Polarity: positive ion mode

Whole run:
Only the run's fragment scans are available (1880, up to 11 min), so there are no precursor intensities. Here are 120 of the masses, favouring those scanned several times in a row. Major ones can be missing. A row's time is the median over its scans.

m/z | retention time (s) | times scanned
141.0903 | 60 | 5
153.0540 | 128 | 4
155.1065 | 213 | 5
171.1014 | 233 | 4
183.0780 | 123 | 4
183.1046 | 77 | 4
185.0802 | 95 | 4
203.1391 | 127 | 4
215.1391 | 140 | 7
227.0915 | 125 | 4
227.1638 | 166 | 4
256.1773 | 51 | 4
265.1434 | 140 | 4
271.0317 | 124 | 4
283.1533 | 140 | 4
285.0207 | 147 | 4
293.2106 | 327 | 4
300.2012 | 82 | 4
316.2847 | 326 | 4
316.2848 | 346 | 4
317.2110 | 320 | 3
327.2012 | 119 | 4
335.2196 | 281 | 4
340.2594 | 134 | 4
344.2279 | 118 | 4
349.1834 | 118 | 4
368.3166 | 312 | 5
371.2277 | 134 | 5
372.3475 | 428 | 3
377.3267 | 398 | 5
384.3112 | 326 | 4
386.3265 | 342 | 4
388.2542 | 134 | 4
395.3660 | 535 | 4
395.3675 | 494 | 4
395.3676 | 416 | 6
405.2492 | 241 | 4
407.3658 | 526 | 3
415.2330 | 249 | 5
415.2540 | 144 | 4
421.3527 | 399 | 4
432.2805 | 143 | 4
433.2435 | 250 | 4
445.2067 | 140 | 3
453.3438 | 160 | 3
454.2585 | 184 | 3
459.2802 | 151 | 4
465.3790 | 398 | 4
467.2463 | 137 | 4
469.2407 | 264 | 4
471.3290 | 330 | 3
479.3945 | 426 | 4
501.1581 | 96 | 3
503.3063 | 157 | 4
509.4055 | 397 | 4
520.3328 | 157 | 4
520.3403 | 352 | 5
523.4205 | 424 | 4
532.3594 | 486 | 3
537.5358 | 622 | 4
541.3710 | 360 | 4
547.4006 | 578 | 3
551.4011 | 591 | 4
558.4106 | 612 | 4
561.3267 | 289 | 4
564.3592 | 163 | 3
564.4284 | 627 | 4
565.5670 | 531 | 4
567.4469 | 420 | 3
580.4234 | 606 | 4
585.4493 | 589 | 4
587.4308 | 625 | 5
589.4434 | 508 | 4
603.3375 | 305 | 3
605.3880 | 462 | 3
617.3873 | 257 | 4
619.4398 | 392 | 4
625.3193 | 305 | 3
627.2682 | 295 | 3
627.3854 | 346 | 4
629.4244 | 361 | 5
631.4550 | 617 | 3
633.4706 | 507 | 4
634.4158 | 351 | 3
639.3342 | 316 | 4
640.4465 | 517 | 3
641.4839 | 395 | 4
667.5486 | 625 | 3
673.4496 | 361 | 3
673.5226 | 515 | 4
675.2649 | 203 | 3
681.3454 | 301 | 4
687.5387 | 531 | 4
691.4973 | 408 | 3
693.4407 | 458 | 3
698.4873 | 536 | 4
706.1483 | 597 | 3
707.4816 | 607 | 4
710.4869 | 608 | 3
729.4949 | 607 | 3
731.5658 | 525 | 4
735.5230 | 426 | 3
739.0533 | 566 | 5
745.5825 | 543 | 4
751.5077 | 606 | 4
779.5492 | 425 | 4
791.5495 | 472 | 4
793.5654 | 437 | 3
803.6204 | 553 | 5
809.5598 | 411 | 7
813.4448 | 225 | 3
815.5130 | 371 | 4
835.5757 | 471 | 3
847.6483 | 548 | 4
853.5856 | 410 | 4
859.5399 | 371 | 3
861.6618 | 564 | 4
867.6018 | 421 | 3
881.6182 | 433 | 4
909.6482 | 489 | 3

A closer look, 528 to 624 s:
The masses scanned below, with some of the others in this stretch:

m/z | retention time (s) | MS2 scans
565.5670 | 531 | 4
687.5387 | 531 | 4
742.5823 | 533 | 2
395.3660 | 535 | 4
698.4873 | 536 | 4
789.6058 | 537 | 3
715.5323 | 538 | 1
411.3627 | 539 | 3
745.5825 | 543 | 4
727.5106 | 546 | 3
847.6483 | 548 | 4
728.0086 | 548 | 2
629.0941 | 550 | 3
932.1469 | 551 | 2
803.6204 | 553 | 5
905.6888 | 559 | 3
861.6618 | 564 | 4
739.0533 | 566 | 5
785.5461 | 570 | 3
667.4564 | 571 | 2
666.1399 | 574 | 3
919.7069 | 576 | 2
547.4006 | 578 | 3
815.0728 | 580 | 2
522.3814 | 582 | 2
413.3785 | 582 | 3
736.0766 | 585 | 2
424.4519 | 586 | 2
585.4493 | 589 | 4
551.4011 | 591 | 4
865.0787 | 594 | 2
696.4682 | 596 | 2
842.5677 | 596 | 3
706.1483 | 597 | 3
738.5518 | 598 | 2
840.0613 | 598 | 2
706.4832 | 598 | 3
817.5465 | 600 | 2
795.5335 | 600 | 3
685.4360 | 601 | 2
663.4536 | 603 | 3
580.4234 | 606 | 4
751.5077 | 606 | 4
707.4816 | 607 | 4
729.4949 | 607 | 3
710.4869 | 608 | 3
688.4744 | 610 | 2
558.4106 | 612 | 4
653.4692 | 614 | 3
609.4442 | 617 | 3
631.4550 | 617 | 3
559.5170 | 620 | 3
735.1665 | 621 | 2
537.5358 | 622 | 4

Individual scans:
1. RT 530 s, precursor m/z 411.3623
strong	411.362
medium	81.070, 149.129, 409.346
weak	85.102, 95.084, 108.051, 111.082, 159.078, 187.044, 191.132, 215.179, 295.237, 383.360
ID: Ion C29H47O+, likely [M+H]+ of C29H46O; structure open.

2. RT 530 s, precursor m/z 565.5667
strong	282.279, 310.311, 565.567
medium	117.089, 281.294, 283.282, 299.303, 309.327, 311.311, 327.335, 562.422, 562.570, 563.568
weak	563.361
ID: [M+H]+ of C36H72N2O2; probably N-[2-(hexadecanoylamino)ethyl]octadecanamide, CCCCCCCCCCCCCCCCCC(=O)NCCNC(=O)CCCCCCCCCCCCCCC or a near isomer. Likely class: Fatty Acyls. A better scan would help confirm this.
Peaks:
  281.294 = C18H37N2+
  282.279 = C18H36NO+
  309.327 = C20H41N2+
  310.311 = C20H40NO+
  565.567 = precursor

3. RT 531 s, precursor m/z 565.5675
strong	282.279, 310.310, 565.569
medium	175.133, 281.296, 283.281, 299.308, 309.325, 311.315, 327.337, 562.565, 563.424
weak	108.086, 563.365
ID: Tentatively N-[2-(hexadecanoylamino)ethyl]octadecanamide, CCCCCCCCCCCCCCCCCC(=O)NCCNC(=O)CCCCCCCCCCCCCCC or a related isomer (C36H72N2O2, [M+H]+). A better scan would help confirm this.
Peaks:
  282.279 = C18H36NO+
  310.310 = C20H40NO+
  327.337 = C20H43N2O+
  565.569 = precursor

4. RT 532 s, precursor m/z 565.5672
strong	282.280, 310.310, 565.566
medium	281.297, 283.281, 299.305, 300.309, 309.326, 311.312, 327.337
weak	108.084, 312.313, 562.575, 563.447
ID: [M+H]+ of C36H72N2O2; probably N-[2-(hexadecanoylamino)ethyl]octadecanamide, CCCCCCCCCCCCCCCCCC(=O)NCCNC(=O)CCCCCCCCCCCCCCC or a near isomer.

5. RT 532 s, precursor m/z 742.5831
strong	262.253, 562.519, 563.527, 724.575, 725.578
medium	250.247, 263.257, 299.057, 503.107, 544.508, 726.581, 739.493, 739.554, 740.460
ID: Ion C42H80NO9+, likely [M+H]+ of C42H79NO9; structure open. A better scan would help confirm this.
Peaks:
  262.253 = C18H32N+
  544.508 = C36H66NO2+
  562.519 = C36H68NO3+
  725.578 = C42H79NO8+•

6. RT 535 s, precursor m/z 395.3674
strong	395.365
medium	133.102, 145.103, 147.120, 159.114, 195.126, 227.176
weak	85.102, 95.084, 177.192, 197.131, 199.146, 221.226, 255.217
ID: Tentative composition C29H47+. A better scan would help confirm this.

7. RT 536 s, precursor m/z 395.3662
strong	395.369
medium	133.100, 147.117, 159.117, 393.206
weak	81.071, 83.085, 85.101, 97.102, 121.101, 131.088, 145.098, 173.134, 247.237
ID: Tentative composition C29H47+. A better scan would help confirm this.

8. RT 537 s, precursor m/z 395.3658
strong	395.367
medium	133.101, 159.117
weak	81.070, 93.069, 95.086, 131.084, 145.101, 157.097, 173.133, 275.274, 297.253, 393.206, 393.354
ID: The ion is C29H47+. A better scan would help confirm this.

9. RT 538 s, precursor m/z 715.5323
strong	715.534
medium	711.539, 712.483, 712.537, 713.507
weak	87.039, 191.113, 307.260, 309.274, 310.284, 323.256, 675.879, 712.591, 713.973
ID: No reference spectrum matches. No confident formula.

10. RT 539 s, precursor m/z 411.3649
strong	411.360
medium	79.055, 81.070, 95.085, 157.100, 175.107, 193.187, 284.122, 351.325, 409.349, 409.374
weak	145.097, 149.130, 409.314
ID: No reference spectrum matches. No confident formula. Small ions: 145.097 C6H13N2O2+, 81.070 C6H9+, 79.055 C6H7+.

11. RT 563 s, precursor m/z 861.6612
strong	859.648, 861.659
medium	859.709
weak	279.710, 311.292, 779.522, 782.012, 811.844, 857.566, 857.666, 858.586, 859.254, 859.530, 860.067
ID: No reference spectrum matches. No confident formula.

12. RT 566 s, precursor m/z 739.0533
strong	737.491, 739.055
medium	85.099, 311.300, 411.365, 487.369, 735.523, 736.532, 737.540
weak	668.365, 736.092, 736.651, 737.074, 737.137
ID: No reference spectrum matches. No confident formula.

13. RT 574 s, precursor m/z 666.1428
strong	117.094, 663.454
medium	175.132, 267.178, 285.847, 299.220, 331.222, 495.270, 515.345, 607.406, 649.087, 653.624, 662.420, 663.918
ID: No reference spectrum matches. No confident formula.

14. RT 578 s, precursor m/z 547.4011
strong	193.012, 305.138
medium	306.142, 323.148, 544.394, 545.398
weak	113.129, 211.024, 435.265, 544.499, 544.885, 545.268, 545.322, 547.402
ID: Ion C33H55O6+, likely [M+H]+ of C33H54O6; structure open. A better scan would help confirm this.
Peaks:
  211.024 = C9H7O6+
  305.138 = C17H21O5+
  323.148 = C17H23O6+
  547.402 = precursor
Possible structures for C33H54O6 [M+H]+ (probability):
  28% trioctyl benzene-1,2,4-tricarboxylate, CCCCCCCCOC(=O)c1ccc(C(=O)OCCCCCCCC)c(C(=O)OCCCCCCCC)c1
  27% Tris(2-ethylhexyl)trimellitate, CCCCC(CC)COC(=O)c1ccc(C(=O)OCC(CC)CCCC)c(C(=O)OCC(CC)CCCC)c1
  45% other

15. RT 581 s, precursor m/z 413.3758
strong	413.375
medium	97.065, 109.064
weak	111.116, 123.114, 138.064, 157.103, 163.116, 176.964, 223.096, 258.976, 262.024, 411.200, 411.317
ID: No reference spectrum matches. No confident formula. Small ions: 109.064 C7H9O+.

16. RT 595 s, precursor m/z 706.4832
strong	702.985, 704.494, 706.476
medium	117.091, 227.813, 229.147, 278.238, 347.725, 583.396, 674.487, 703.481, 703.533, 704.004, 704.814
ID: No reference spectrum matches. No confident formula. Small ions: 117.091 C6H13O2+.

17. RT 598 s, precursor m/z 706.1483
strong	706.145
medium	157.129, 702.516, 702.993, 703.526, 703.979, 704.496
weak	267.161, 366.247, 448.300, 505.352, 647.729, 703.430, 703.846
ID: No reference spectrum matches. No confident formula.

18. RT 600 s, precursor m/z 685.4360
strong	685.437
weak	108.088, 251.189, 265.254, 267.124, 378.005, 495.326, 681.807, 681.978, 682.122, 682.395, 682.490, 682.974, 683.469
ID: The ion is C42H63NaO4P+. This ion alone may not settle the call.

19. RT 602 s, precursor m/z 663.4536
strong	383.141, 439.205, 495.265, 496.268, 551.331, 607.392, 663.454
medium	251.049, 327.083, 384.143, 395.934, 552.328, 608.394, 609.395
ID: [M+H]+ of C42H63O4P, probably Tris(2,4-di-tert-butylphenyl)phosphate, CC(C)(C)c1ccc(OP(=O)(Oc2ccc(C(C)(C)C)cc2C(C)(C)C)Oc2ccc(C(C)(C)C)cc2C(C)(C)C)c(C(C)(C)C)c1.

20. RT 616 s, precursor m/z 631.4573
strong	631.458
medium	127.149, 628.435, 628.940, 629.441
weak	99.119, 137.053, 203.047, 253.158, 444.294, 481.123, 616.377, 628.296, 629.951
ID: Tentative composition C38H63O7+.

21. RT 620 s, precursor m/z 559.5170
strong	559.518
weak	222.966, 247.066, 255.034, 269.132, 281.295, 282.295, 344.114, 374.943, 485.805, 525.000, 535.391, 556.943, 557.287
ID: Tentative composition C34H68N2NaO2+. This ion alone may not settle the call.

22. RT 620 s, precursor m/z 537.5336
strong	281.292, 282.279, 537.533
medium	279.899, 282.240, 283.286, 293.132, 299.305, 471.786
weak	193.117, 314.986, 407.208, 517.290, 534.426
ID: Tentatively N-[2-(hexadecanoylamino)ethyl]hexadecanamide, CCCCCCCCCCCCCCCC(=O)NCCNC(=O)CCCCCCCCCCCCCCC or a related isomer (C34H68N2O2, [M+H]+). A better scan would help confirm this.
Peaks:
  282.279 = C18H36NO+
  299.305 = C18H39N2O+
  537.533 = precursor

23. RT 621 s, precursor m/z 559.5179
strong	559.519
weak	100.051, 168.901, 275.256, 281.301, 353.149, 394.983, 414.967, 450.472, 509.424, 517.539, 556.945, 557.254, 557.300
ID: Comes out with scan 22, and the two masses fit one molecule, C34H68N2O2, as [M+H]+ there and [M+Na]+ here. So this ion is probably C34H68N2NaO2+.

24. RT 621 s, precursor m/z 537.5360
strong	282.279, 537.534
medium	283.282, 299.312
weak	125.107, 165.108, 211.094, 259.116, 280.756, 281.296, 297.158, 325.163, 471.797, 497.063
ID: Tentative composition C34H69N2O2+.
Peaks:
  125.107 = C7H13N2+
  282.279 = C18H36NO+
  537.534 = precursor
Possible structures for C34H68N2O2 [M+H]+ (probability):
  20% N-[2-(hexadecanoylamino)ethyl]hexadecanamide, CCCCCCCCCCCCCCCC(=O)NCCNC(=O)CCCCCCCCCCCCCCC
  80% other

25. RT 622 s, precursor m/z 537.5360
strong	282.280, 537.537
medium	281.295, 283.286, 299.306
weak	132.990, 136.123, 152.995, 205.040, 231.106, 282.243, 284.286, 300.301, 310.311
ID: The ion is C34H69N2O2+.

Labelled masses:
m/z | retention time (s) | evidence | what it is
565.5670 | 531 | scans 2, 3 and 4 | likely N-[2-(hexadecanoylamino)ethyl]octadecanamide or an isomer, C36H72N2O2 [M+H]+, usually a lab contaminant
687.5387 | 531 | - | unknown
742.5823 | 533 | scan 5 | probably C42H79NO9 [M+H]+
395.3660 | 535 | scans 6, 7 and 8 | tentatively C29H47+
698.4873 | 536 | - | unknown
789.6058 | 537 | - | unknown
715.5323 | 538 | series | probably a PEG-type polymer or detergent, in a series 44.026 Da apart in neutral mass
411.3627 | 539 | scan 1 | probably C29H46O [M+H]+
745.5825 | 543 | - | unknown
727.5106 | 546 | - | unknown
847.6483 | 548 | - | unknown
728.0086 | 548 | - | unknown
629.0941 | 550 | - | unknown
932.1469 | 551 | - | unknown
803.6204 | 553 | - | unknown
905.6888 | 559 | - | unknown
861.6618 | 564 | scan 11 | unknown
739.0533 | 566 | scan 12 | unknown
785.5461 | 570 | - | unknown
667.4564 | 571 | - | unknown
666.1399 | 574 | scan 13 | unknown
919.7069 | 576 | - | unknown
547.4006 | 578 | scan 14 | probably C33H54O6 [M+H]+
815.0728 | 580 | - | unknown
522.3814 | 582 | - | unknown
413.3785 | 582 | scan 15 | unknown
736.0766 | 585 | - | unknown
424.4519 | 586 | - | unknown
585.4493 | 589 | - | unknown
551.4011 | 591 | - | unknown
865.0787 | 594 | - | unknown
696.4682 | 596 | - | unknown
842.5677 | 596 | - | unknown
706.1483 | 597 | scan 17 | unknown
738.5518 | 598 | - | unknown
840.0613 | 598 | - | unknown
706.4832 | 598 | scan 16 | unknown
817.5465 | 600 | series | probably a PEG-type polymer or detergent, in a series 44.026 Da apart in neutral mass
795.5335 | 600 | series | probably a PEG-type polymer or detergent, in a series 44.026 Da apart in neutral mass
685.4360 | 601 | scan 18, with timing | probably [M+Na]+ of the molecule that gives 663.4536 (likely Tris(2,4-di-tert-butylphenyl)phosphate), usually a lab contaminant
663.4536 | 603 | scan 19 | likely Tris(2,4-di-tert-butylphenyl)phosphate, C42H63O4P [M+H]+, usually a lab contaminant
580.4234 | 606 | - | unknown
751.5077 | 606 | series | probably a PEG-type polymer or detergent, in a series 44.026 Da apart in neutral mass
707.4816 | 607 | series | probably a PEG-type polymer or detergent, in a series 44.026 Da apart in neutral mass
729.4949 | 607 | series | probably a PEG-type polymer or detergent, in a series 44.026 Da apart in neutral mass
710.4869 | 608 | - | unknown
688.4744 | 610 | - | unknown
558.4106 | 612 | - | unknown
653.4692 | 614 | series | probably a PEG-type polymer or detergent, in a series 44.026 Da apart in neutral mass
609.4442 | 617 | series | probably a PEG-type polymer or detergent, in a series 44.026 Da apart in neutral mass
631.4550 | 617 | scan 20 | tentatively C38H63O7+, in a PEG-type series, so probably a contaminant
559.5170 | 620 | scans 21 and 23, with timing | probably [M+Na]+ of the molecule that gives 537.5358 (tentatively N-[2-(hexadecanoylamino)ethyl]hexadecanamide or an isomer), usually a lab contaminant
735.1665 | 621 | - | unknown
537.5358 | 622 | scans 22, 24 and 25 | tentatively N-[2-(hexadecanoylamino)ethyl]hexadecanamide or an isomer, C34H68N2O2 [M+H]+, usually a lab contaminant

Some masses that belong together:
- At 603 s, 2 masses probably come from one molecule, likely Tris(2,4-di-tert-butylphenyl)phosphate (C42H63O4P), usually a lab contaminant: 663.4536 [M+H]+ and 685.4360 [M+Na]+.
- At 622 s, 2 masses probably come from one molecule, tentatively N-[2-(hexadecanoylamino)ethyl]hexadecanamide or an isomer (C34H68N2O2), usually a lab contaminant: 537.5358 [M+H]+ and 559.5170 [M+Na]+.